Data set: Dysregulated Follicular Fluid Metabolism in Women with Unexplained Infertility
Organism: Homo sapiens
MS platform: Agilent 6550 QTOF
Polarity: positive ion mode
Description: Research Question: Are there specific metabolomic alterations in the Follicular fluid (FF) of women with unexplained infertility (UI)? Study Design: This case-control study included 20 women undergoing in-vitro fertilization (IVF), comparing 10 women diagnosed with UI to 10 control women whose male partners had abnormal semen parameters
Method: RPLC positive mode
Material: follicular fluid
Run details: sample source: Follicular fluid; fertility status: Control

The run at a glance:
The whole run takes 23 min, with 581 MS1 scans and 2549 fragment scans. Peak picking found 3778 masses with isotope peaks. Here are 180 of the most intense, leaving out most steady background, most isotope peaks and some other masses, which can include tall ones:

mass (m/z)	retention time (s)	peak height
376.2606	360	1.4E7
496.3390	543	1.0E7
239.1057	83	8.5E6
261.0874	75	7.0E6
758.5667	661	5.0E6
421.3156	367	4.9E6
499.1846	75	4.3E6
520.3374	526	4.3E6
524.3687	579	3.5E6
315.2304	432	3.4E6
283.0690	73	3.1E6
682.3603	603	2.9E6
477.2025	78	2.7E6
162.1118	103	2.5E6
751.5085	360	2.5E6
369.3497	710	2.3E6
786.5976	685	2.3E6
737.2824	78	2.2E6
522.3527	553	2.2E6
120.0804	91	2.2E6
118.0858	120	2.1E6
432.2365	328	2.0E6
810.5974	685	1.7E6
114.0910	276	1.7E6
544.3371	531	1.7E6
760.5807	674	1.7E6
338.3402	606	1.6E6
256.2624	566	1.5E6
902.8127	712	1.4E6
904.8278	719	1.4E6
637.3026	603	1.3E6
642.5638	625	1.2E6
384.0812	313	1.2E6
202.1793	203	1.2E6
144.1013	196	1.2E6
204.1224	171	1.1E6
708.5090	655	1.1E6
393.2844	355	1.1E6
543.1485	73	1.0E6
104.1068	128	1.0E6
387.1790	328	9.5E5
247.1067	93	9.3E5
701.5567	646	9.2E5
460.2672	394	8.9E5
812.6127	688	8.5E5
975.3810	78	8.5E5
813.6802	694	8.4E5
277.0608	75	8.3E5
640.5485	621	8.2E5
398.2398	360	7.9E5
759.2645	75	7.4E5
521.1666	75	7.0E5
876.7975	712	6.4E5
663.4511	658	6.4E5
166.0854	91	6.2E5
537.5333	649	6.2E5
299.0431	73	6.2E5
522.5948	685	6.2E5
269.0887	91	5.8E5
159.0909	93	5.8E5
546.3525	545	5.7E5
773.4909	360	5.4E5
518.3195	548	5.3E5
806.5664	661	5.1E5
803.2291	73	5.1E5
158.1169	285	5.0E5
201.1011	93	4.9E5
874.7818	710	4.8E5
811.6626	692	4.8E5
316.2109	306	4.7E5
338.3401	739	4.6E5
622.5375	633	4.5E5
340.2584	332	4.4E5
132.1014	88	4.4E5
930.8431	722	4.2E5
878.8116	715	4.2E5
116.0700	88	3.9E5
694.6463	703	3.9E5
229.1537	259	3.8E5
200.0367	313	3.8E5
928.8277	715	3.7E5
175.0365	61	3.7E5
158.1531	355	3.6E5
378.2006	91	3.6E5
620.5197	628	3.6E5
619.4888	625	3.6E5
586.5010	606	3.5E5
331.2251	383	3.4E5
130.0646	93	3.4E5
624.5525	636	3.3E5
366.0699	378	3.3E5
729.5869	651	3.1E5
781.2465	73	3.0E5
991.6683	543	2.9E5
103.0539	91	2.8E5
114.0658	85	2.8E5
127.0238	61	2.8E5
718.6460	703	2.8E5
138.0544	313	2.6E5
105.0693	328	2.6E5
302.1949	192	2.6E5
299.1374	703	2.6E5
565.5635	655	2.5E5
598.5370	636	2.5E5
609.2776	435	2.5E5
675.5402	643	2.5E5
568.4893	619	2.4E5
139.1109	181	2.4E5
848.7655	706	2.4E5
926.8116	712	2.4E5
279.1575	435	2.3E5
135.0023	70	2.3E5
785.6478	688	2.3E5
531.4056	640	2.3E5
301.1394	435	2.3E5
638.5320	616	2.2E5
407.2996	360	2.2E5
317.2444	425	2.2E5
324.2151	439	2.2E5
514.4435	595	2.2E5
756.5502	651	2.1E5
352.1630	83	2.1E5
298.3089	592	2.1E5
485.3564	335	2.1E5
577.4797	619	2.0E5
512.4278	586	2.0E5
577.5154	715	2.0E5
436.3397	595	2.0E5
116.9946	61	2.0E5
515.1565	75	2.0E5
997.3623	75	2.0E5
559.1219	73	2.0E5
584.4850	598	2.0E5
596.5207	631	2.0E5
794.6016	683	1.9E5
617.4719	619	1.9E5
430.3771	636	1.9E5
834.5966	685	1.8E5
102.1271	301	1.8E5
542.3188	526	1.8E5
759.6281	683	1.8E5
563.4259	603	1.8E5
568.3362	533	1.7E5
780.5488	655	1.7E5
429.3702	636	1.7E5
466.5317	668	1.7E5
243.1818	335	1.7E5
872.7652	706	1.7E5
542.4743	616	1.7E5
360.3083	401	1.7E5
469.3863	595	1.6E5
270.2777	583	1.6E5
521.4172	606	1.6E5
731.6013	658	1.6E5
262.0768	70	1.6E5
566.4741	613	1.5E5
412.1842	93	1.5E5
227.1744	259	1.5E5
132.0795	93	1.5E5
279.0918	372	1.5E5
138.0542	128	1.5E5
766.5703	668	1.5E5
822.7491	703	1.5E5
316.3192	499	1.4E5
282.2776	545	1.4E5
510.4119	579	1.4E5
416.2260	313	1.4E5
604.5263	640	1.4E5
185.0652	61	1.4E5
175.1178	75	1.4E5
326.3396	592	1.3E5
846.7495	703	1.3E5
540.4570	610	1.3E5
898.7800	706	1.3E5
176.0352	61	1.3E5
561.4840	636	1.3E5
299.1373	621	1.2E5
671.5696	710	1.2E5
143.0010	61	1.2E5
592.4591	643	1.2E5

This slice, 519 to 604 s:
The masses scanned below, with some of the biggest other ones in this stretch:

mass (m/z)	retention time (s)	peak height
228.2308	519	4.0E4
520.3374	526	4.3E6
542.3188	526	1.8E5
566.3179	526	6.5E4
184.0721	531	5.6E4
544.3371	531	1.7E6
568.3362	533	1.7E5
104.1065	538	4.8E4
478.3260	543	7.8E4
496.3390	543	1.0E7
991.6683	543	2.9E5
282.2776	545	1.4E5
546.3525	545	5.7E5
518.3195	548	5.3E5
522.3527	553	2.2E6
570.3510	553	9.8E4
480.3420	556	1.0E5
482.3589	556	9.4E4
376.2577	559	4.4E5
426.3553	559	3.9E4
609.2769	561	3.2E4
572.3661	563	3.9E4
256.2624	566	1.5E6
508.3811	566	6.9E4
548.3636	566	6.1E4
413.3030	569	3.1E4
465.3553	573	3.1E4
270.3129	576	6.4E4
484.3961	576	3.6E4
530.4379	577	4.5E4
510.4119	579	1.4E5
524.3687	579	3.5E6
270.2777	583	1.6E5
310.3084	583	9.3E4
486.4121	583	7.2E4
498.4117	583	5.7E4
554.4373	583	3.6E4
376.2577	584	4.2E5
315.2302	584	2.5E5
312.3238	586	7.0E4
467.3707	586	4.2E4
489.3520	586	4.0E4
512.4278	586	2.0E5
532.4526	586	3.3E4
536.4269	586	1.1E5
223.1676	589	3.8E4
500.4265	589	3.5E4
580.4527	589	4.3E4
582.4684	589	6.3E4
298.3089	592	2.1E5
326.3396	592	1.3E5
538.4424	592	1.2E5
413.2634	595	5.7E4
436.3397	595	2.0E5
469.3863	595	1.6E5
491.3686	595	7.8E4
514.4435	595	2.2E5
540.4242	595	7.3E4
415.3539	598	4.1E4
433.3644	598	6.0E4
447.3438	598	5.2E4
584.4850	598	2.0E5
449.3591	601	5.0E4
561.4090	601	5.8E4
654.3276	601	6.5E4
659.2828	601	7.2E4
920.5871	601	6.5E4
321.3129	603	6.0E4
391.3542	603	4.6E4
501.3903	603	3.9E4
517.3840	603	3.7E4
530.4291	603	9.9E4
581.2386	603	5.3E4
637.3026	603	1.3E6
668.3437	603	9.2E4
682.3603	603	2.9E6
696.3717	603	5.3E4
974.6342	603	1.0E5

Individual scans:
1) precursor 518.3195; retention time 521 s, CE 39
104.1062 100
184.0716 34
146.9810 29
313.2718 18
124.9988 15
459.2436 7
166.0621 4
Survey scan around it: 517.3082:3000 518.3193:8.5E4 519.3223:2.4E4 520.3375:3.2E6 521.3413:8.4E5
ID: Fragment formulas: 146.9810 C2H5NaO4P+, 104.1062 C5H14NO+. Level 3: C24H50NO7P | [M+Na]+ | LPC 16:0 or isomer. Branching and the place of the chain on the backbone are not determined.

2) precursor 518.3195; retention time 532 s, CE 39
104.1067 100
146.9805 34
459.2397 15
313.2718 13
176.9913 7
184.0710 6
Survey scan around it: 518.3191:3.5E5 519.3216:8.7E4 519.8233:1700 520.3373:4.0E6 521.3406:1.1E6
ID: Fragment formulas: 313.2718 C19H37O3+, 176.9913 C3H7NaO5P+, 146.9805 C2H5NaO4P+, 104.1067 C5H14NO+. Lipid LPC 16:0 (C24H50NO7P, [M+Na]+); chains and positions are not fixed.

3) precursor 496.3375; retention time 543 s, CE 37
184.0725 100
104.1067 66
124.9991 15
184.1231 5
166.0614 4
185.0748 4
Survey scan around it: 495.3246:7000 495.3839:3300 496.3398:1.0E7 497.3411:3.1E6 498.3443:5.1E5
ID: Comes out with scan 2, and together they fit one molecule, C24H50NO7P, as [M+Na]+ there and [M+H]+ here. Peaks explained: 184.0725 C5H15NO4P+, 124.9991 C2H6O4P+, 104.1067 C5H14NO+. Level 3: LPC 16:0 | C24H50NO7P | [M+H]+. Branching and the place of the chain on the backbone are not determined.

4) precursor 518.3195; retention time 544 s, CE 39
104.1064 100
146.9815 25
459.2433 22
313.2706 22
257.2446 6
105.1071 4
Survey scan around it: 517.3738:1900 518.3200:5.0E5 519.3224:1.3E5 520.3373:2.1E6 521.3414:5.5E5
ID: Losses: C3H9N (trimethylamine) to 459.2433. Marker ions: 104.1064 choline. Level 3: C24H50NO7P | [M+Na]+ | LPC 16:0 or isomer.

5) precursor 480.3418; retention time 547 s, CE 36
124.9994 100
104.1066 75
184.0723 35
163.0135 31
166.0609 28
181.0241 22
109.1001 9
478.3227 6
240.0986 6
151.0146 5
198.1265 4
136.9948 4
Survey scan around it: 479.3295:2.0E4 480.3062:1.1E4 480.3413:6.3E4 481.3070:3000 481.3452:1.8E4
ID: Assigned ions: 184.0723 C5H15NO4P+, 163.0135 C5H8O4P+, 124.9994 C2H6O4P+, 104.1066 C5H14NO+. Likely formula C24H50NO6P ([M+H]+, ion C24H51NO6P+). Class: Glycerophospholipids.

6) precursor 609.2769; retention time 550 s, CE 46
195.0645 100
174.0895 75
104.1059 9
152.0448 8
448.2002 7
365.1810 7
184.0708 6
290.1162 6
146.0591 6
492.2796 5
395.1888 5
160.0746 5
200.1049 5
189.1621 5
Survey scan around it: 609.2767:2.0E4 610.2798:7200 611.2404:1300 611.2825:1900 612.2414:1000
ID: Fragments: 195.0645 C10H11O4+, 174.0895 C11H12NO+, 104.1059 C5H14NO+. Reserpine, COC(=O)C1C2CC3c4[nH]c5cc(OC)ccc5c4CCN3CC2CC(OC(=O)c2cc(OC)c(OC)c(OC)c2)C1OC or a close isomer (C33H40N2O9, [M+H]+). Class: Corynanthean-type alkaloids.
Candidates for C33H40N2O9 [M+H]+, with the chance of each:
  Reserpine, COC(=O)C1C2CC3c4[nH]c5cc(OC)ccc5c4CCN3CC2CC(OC(=O)c2cc(OC)c(OC)c(OC)c2)C1OC 0.44
  Methoserpidine, COC(=O)C1C2CC3c4[nH]c5ccc(OC)cc5c4CCN3CC2CC(OC(=O)c2cc(OC)c(OC)c(OC)c2)C1OC 0.09
  other 0.47

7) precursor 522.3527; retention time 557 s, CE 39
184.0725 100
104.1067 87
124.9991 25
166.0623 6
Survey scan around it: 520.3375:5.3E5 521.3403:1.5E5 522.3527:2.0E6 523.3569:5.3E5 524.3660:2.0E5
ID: Assigned product ions: 184.0725 C5H15NO4P+, 124.9991 C2H6O4P+, 104.1067 C5H14NO+. [M+H]+ of LPC 18:1, C26H52NO7P (rule-based lipid annotation).

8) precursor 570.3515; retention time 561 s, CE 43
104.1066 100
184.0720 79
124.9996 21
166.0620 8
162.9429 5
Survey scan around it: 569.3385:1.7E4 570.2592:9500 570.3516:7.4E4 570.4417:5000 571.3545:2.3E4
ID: Assigned product ions: 184.0720 C5H15NO4P+, 104.1066 C5H14NO+. Likely formula C30H52NO7P ([M+H]+, ion C30H53NO7P+). Class: Glycerophospholipids.

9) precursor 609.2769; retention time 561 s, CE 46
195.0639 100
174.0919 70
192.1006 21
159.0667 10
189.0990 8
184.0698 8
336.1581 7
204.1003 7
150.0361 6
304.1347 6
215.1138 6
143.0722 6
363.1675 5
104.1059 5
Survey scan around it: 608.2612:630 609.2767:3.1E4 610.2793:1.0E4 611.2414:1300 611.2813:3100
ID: Fragment formulas: 204.1003 C12H14NO2+, 195.0639 C10H11O4+, 192.1006 C11H14NO2+. Reserpine, COC(=O)C1C2CC3c4[nH]c5cc(OC)ccc5c4CCN3CC2CC(OC(=O)c2cc(OC)c(OC)c(OC)c2)C1OC or a close isomer (C33H40N2O9, [M+H]+). Class: Corynanthean-type alkaloids.
Candidates for C33H40N2O9 [M+H]+, with the chance of each:
  Reserpine, COC(=O)C1C2CC3c4[nH]c5cc(OC)ccc5c4CCN3CC2CC(OC(=O)c2cc(OC)c(OC)c(OC)c2)C1OC 0.43
  Methoserpidine, COC(=O)C1C2CC3c4[nH]c5ccc(OC)cc5c4CCN3CC2CC(OC(=O)c2cc(OC)c(OC)c(OC)c2)C1OC 0.09
  other 0.48

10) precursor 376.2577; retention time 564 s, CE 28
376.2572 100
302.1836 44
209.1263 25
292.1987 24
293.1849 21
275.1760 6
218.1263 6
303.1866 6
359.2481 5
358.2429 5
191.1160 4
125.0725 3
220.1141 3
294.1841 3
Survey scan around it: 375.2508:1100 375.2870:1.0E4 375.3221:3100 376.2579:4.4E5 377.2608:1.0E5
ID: Fragment formulas: 302.1836 C17H24N3O2+, 209.1263 C11H17N2O2+. Likely formula C21H33N3O3 ([M+H]+, ion C21H34N3O3+).
Candidates for C21H33N3O3 [M+H]+, with the chance of each:
  CC(C)(C)C(=O)Nc1cc(NC(=O)C(C)(C)C)cc(NC(=O)C(C)(C)C)c1 0.63
  other 0.37

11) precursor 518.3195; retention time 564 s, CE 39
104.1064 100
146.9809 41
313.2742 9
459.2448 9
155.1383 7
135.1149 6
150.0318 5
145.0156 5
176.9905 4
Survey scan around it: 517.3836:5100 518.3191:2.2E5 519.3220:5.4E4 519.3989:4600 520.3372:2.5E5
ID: Assigned ions: 459.2448 C21H41NaO7P+, 146.9809 C2H5NaO4P+, 104.1064 C5H14NO+. Lipid LPC 16:0 (C24H50NO7P, [M+Na]+); chains and positions are not fixed.

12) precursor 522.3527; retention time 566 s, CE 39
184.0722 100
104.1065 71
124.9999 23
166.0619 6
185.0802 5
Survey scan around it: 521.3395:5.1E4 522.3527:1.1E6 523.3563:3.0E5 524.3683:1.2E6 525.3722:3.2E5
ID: Peaks explained: 184.0722 C5H15NO4P+, 104.1065 C5H14NO+. LPC 18:1, C26H52NO7P, [M+H]+; lysophosphatidylcholine by its class-specific fragments.

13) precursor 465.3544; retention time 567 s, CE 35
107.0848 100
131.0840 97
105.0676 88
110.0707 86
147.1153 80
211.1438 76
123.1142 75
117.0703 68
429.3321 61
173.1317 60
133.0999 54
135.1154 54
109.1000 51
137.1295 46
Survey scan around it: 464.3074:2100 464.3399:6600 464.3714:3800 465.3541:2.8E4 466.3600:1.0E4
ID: Mass differences fit 2 H2O to 429.3321. Best ion formula, uncertain: C28H49O5+. Another ion of the same compound would help confirm this.

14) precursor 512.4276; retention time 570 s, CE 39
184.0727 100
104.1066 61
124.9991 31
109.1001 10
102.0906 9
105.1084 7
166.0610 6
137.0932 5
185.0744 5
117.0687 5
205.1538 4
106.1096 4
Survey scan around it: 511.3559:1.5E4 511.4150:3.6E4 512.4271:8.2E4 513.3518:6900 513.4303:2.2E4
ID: By mass alone: 109.1001 C8H13+, 104.1066 C5H14NO+, 102.0906 C5H12NO+. Commonly read as 104.1066 (choline), though other structures fit.

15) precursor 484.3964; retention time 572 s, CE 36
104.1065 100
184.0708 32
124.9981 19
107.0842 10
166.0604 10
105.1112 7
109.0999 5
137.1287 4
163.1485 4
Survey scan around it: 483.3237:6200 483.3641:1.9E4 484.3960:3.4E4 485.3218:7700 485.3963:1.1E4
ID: By mass alone: 109.0999 C8H13+, 107.0842 C8H11+, 104.1065 C5H14NO+. Commonly read as 104.1065 (choline), though other structures fit.

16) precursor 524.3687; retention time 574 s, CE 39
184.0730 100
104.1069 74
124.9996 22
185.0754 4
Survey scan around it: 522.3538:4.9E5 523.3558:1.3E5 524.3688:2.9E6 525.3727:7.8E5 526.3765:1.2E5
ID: Fragments: 124.9996 C2H6O4P+, 104.1069 C5H14NO+. Lipid: LPC 18:0 (C26H54NO7P, [M+H]+). Branching and the place of the chain on the backbone are not determined.

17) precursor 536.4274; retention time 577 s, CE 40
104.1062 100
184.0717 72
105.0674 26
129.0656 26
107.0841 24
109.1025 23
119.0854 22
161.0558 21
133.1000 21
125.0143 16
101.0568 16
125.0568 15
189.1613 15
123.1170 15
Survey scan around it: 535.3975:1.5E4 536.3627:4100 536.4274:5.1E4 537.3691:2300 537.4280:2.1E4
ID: By mass alone: 133.1000 C10H13+, 104.1062 C5H14NO+. Commonly read as 104.1062 (choline), though other structures fit.

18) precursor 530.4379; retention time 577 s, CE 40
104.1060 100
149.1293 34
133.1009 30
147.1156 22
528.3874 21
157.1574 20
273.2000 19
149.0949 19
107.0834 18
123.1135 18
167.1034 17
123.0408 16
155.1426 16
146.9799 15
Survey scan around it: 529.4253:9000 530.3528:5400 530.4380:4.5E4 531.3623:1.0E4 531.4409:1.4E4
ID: By mass alone: 157.1574 C10H21O+, 149.0949 C10H13O+, 147.1156 C11H15+, 104.1060 C5H14NO+. Commonly read as 104.1060 (choline), though other structures fit.

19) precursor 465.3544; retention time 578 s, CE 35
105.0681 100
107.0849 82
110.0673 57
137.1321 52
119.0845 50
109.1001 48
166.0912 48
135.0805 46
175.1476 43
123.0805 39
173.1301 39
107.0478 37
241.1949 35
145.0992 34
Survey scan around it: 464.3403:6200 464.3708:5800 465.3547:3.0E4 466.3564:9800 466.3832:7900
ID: Best ion formula, uncertain: C28H49O5+. Another ion of the same compound would help confirm this.

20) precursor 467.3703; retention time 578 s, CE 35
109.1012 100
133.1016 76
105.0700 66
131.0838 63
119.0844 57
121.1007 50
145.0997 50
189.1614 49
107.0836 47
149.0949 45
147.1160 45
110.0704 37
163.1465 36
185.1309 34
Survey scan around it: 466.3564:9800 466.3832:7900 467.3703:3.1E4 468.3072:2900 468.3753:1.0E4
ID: By mass alone: 149.0949 C10H13O+, 147.1160 C11H15+, 145.0997 C11H13+, 119.0844 C9H11+, 110.0704 C5H8N3+. Commonly read as 110.0704 (histidine immonium), though other structures fit.

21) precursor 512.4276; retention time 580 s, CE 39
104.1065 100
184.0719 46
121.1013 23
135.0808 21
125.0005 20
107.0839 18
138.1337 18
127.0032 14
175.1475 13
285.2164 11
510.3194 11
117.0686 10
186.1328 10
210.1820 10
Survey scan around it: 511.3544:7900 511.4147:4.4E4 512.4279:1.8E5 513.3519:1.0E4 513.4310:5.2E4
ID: By mass alone: 117.0686 C9H9+, 104.1065 C5H14NO+. Commonly read as 104.1065 (choline), though other structures fit.

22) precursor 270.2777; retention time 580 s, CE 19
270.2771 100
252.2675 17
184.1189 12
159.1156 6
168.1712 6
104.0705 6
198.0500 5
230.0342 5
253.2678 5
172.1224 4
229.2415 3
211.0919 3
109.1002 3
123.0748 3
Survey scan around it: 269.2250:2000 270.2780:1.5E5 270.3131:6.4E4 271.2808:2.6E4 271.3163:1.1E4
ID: Mass differences fit H2O to 252.2675. Assigned product ions: 252.2675 C17H34N+, 109.1002 C8H13+. Best ion formula, uncertain: C17H36NO+. Possibly formed in the source.

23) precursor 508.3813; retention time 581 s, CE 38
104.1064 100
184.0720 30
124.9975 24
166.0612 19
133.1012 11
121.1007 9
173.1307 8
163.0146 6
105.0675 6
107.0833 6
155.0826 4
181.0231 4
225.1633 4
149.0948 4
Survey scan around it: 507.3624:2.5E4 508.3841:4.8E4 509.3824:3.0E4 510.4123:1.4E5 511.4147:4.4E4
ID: By mass alone: 173.1307 C13H17+, 104.1064 C5H14NO+. Commonly read as 104.1064 (choline), though other structures fit. Ranked ion formulas (unconfirmed): C26H54NO8+ 0.42.

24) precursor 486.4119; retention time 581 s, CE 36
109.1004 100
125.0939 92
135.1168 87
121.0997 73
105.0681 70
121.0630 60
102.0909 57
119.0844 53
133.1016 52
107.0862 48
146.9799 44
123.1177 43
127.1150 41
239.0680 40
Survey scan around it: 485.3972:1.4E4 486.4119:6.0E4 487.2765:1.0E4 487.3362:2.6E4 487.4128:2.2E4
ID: By mass alone: 119.0844 C9H11+, 109.1004 C8H13+, 102.0909 C5H12NO+.

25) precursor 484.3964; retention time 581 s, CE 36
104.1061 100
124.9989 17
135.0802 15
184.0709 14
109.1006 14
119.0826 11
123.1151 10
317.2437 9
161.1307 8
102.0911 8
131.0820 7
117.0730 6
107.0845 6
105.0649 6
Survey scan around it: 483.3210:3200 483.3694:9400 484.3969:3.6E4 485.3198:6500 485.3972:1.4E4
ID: By mass alone: 161.1307 C12H17+, 109.1006 C8H13+, 107.0845 C8H11+, 105.0649 C3H9N2O2+, 104.1061 C5H14NO+. Commonly read as 104.1061 (choline), though other structures fit. Ranked ion formulas (unconfirmed): C28H54NO5+ 0.40.

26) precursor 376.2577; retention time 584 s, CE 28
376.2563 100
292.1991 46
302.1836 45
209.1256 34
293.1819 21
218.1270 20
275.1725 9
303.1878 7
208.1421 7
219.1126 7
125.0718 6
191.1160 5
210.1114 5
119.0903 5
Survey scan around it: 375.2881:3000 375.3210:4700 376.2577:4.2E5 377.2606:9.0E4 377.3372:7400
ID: Fragment formulas: 302.1836 C17H24N3O2+, 292.1991 C16H26N3O2+, 275.1725 C16H23N2O2+, 218.1270 C12H16N3O+. [M+H]+ of C21H33N3O3; best candidate, uncertain: CC(C)(C)C(=O)Nc1cc(NC(=O)C(C)(C)C)cc(NC(=O)C(C)(C)C)c1. Class: Benzene and substituted derivatives.
Candidates for C21H33N3O3 [M+H]+, with the chance of each:
  CC(C)(C)C(=O)Nc1cc(NC(=O)C(C)(C)C)cc(NC(=O)C(C)(C)C)c1 0.51
  other 0.49

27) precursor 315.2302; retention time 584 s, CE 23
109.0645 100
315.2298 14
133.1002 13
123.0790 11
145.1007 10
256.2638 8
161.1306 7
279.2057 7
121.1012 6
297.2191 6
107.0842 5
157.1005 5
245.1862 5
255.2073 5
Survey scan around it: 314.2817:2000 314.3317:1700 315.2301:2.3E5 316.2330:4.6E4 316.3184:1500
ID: Assigned ions: 133.1002 C10H13+, 123.0790 C8H11O+, 109.0645 C7H9O+. [M+H]+ of C21H30O2; best candidate, uncertain: progesterone, CC(=O)C1CCC2C3CCC4=CC(=O)CCC4(C)C3CCC12C. Class: Steroids and steroid derivatives.
Candidates for C21H30O2 [M+H]+, with the chance of each:
  progesterone, CC(=O)C1CCC2C3CCC4=CC(=O)CCC4(C)C3CCC12C 0.57
  C=C1CCC(O)CC1=CC=C1CCCC2(C)C(C(C)=O)CCC12 0.08
  CC(=O)C1CCC2C1CCC1(C)C2CCC2=CC(=O)CCC21C 0.07
  CC(C)C12CCC3C(CCC4=CC(=O)CCC43C)C1CCC2=O 0.04
  other 0.24

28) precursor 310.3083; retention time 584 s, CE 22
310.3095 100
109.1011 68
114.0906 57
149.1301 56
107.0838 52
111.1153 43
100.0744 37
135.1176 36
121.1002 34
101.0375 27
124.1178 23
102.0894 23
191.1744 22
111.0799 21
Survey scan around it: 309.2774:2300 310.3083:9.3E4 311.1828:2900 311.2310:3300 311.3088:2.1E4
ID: Best ion formula, uncertain: C20H40NO+. A better scan would help confirm this.

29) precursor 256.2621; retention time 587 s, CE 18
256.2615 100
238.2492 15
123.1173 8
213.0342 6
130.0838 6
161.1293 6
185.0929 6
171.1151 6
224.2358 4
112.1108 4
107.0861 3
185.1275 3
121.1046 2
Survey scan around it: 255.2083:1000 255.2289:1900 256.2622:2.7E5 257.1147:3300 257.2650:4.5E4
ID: Mass differences fit CH4O to 224.2358. Ion formula C16H34NO+; adduct and structure open. A better scan would help confirm this.

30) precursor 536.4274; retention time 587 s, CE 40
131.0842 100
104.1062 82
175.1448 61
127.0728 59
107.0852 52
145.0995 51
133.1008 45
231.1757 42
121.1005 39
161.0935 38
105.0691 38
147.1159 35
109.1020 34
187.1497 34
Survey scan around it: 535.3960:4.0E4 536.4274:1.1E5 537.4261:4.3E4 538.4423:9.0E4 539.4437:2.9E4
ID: By mass alone: 147.1159 C11H15+, 131.0842 C10H11+, 121.1005 C9H13+, 105.0691 C8H9+, 104.1062 C5H14NO+. Commonly read as 104.1062 (choline), though other structures fit.

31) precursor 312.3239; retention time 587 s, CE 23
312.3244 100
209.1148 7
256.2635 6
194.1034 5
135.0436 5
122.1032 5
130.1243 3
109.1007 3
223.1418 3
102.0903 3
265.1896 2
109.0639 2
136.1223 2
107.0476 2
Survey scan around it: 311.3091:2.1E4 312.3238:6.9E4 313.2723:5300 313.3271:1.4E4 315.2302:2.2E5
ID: Ion formula C20H42NO+; adduct and structure open. A better scan would help confirm this.

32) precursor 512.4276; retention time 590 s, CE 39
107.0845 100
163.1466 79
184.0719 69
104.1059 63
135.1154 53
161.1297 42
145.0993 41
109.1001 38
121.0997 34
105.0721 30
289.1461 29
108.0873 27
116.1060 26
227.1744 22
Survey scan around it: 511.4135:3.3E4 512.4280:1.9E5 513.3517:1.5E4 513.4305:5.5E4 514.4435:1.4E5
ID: By mass alone: 163.1466 C12H19+, 135.1154 C10H15+, 109.1001 C8H13+, 107.0845 C8H11+, 104.1059 C5H14NO+. Commonly read as 104.1059 (choline), though other structures fit.

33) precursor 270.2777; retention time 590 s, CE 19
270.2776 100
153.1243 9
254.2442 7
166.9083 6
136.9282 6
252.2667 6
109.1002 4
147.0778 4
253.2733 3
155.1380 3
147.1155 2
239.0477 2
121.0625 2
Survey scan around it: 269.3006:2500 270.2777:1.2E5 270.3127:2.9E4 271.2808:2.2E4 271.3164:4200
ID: Mass differences fit H2O to 252.2667. Fragments: 252.2667 C17H34N+, 109.1002 C8H13+. Best ion formula, uncertain: C17H36NO+.

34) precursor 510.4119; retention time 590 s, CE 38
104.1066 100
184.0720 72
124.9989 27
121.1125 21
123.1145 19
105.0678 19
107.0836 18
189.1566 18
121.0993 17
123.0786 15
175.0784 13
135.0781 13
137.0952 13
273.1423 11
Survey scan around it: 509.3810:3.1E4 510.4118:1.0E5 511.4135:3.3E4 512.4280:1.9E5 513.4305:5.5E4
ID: By mass alone: 137.0952 C9H13O+, 104.1066 C5H14NO+. Commonly read as 104.1066 (choline), though other structures fit.

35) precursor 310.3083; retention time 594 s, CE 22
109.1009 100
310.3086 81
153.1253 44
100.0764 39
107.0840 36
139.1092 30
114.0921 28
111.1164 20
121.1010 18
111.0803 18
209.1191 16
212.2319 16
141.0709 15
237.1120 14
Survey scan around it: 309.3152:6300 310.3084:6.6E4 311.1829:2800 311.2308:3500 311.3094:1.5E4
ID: Best ion formula, uncertain: C20H40NO+. A better scan would help confirm this.

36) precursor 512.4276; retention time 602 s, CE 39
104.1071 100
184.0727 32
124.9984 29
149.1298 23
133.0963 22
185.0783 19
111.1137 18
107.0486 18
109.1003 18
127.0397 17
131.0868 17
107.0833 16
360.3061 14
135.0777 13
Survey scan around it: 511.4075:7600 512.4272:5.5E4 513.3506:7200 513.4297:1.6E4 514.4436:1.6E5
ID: By mass alone: 133.0963 C5H13N2O2+, 109.1003 C8H13+, 107.0486 C7H7O+.

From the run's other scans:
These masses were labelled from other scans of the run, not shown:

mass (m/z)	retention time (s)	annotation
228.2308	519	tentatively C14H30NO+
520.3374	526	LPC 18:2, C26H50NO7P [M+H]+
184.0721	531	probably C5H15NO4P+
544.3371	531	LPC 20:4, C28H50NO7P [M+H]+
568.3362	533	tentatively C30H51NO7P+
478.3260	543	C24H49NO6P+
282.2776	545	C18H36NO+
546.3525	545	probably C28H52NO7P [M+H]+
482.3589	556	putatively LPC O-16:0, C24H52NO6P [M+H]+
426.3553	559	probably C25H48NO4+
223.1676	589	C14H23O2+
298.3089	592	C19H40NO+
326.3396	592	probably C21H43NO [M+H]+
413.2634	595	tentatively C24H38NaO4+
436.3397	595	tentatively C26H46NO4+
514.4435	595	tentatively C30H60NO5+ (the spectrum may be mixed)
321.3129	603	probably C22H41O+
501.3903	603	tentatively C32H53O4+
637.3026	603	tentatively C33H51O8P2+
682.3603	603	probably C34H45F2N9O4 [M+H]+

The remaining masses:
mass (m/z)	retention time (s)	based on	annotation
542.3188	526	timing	probably [M+Na]+ of the molecule that gives 520.3374 (LPC 18:2)
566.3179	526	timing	probably [M+Na]+ of the molecule that gives 544.3371 (LPC 20:4)
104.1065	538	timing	probably an in-source fragment of the molecule that gives 496.3390 (LPC 16:0)
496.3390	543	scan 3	LPC 16:0, C24H50NO7P [M+H]+
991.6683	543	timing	probably [2M+H]+ of the molecule that gives 496.3390 (LPC 16:0)
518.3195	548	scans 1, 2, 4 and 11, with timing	probably [M+Na]+ of the molecule that gives 496.3390 (LPC 16:0)
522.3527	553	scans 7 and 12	LPC 18:1, C26H52NO7P [M+H]+
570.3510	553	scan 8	probably C30H52NO7P [M+H]+
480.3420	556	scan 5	probably C24H50NO6P [M+H]+
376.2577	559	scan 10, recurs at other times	probably C21H33N3O3 [M+H]+ (perhaps background, or a peak's tail)
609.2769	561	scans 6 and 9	Reserpine or an isomer, C33H40N2O9 [M+H]+, often an added standard
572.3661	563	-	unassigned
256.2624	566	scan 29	probably C16H34NO+
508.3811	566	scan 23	unassigned
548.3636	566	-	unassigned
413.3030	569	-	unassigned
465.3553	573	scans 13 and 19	tentatively C28H49O5+
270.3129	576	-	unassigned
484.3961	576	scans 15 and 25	unassigned
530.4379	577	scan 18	unassigned
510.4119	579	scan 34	unassigned
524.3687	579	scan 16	LPC 18:0, C26H54NO7P [M+H]+
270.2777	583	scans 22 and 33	tentatively C17H36NO+
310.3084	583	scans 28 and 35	tentatively C20H40NO+
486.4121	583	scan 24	unassigned
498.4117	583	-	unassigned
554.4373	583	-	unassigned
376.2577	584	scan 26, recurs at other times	tentatively CC(C)(C)C(=O)Nc1cc(NC(=O)C(C)(C)C)cc(NC(=O)C(C)(C)C)c1, C21H33N3O3 [M+H]+, usually a lab contaminant (perhaps background, or a peak's tail)
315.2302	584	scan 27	tentatively progesterone, C21H30O2 [M+H]+
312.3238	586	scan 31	probably C20H42NO+
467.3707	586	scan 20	unassigned
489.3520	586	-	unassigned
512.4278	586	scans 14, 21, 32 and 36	unassigned
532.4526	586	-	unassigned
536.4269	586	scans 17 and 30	unassigned
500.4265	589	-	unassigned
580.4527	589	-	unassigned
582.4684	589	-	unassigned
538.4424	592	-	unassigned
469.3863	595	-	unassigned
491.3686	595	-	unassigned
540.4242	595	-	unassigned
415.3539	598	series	likely an ethoxylated polymer, in a series with steps of C2H4O
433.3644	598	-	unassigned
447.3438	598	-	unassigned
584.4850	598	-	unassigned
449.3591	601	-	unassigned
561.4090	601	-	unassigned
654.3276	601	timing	probably [M+NH4]+ of the molecule that gives 637.3026 (tentatively C33H50O8P2)
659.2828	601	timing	probably [M+Na]+ of the molecule that gives 637.3026 (tentatively C33H50O8P2)
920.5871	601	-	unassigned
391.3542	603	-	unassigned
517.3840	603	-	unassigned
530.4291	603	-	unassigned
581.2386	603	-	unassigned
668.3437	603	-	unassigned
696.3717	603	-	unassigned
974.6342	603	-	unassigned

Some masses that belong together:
- At 526 s, 2 masses probably come from one molecule, LPC 18:2 (C26H50NO7P): 520.3374 [M+H]+ and 542.3188 [M+Na]+.
- At 531 s, 2 masses probably come from one molecule, LPC 20:4 (C28H50NO7P): 544.3371 [M+H]+ and 566.3179 [M+Na]+.
- At 543 s, 4 masses probably come from one molecule, LPC 16:0 (C24H50NO7P): 496.3390 [M+H]+, 518.3195 [M+Na]+, 991.6683 [2M+H]+ and 104.1065 fragment.
- At 603 s, 3 masses probably come from one molecule, C33H50O8P2: 637.3026 [M+H]+, 659.2828 [M+Na]+ and 654.3276 [M+NH4]+.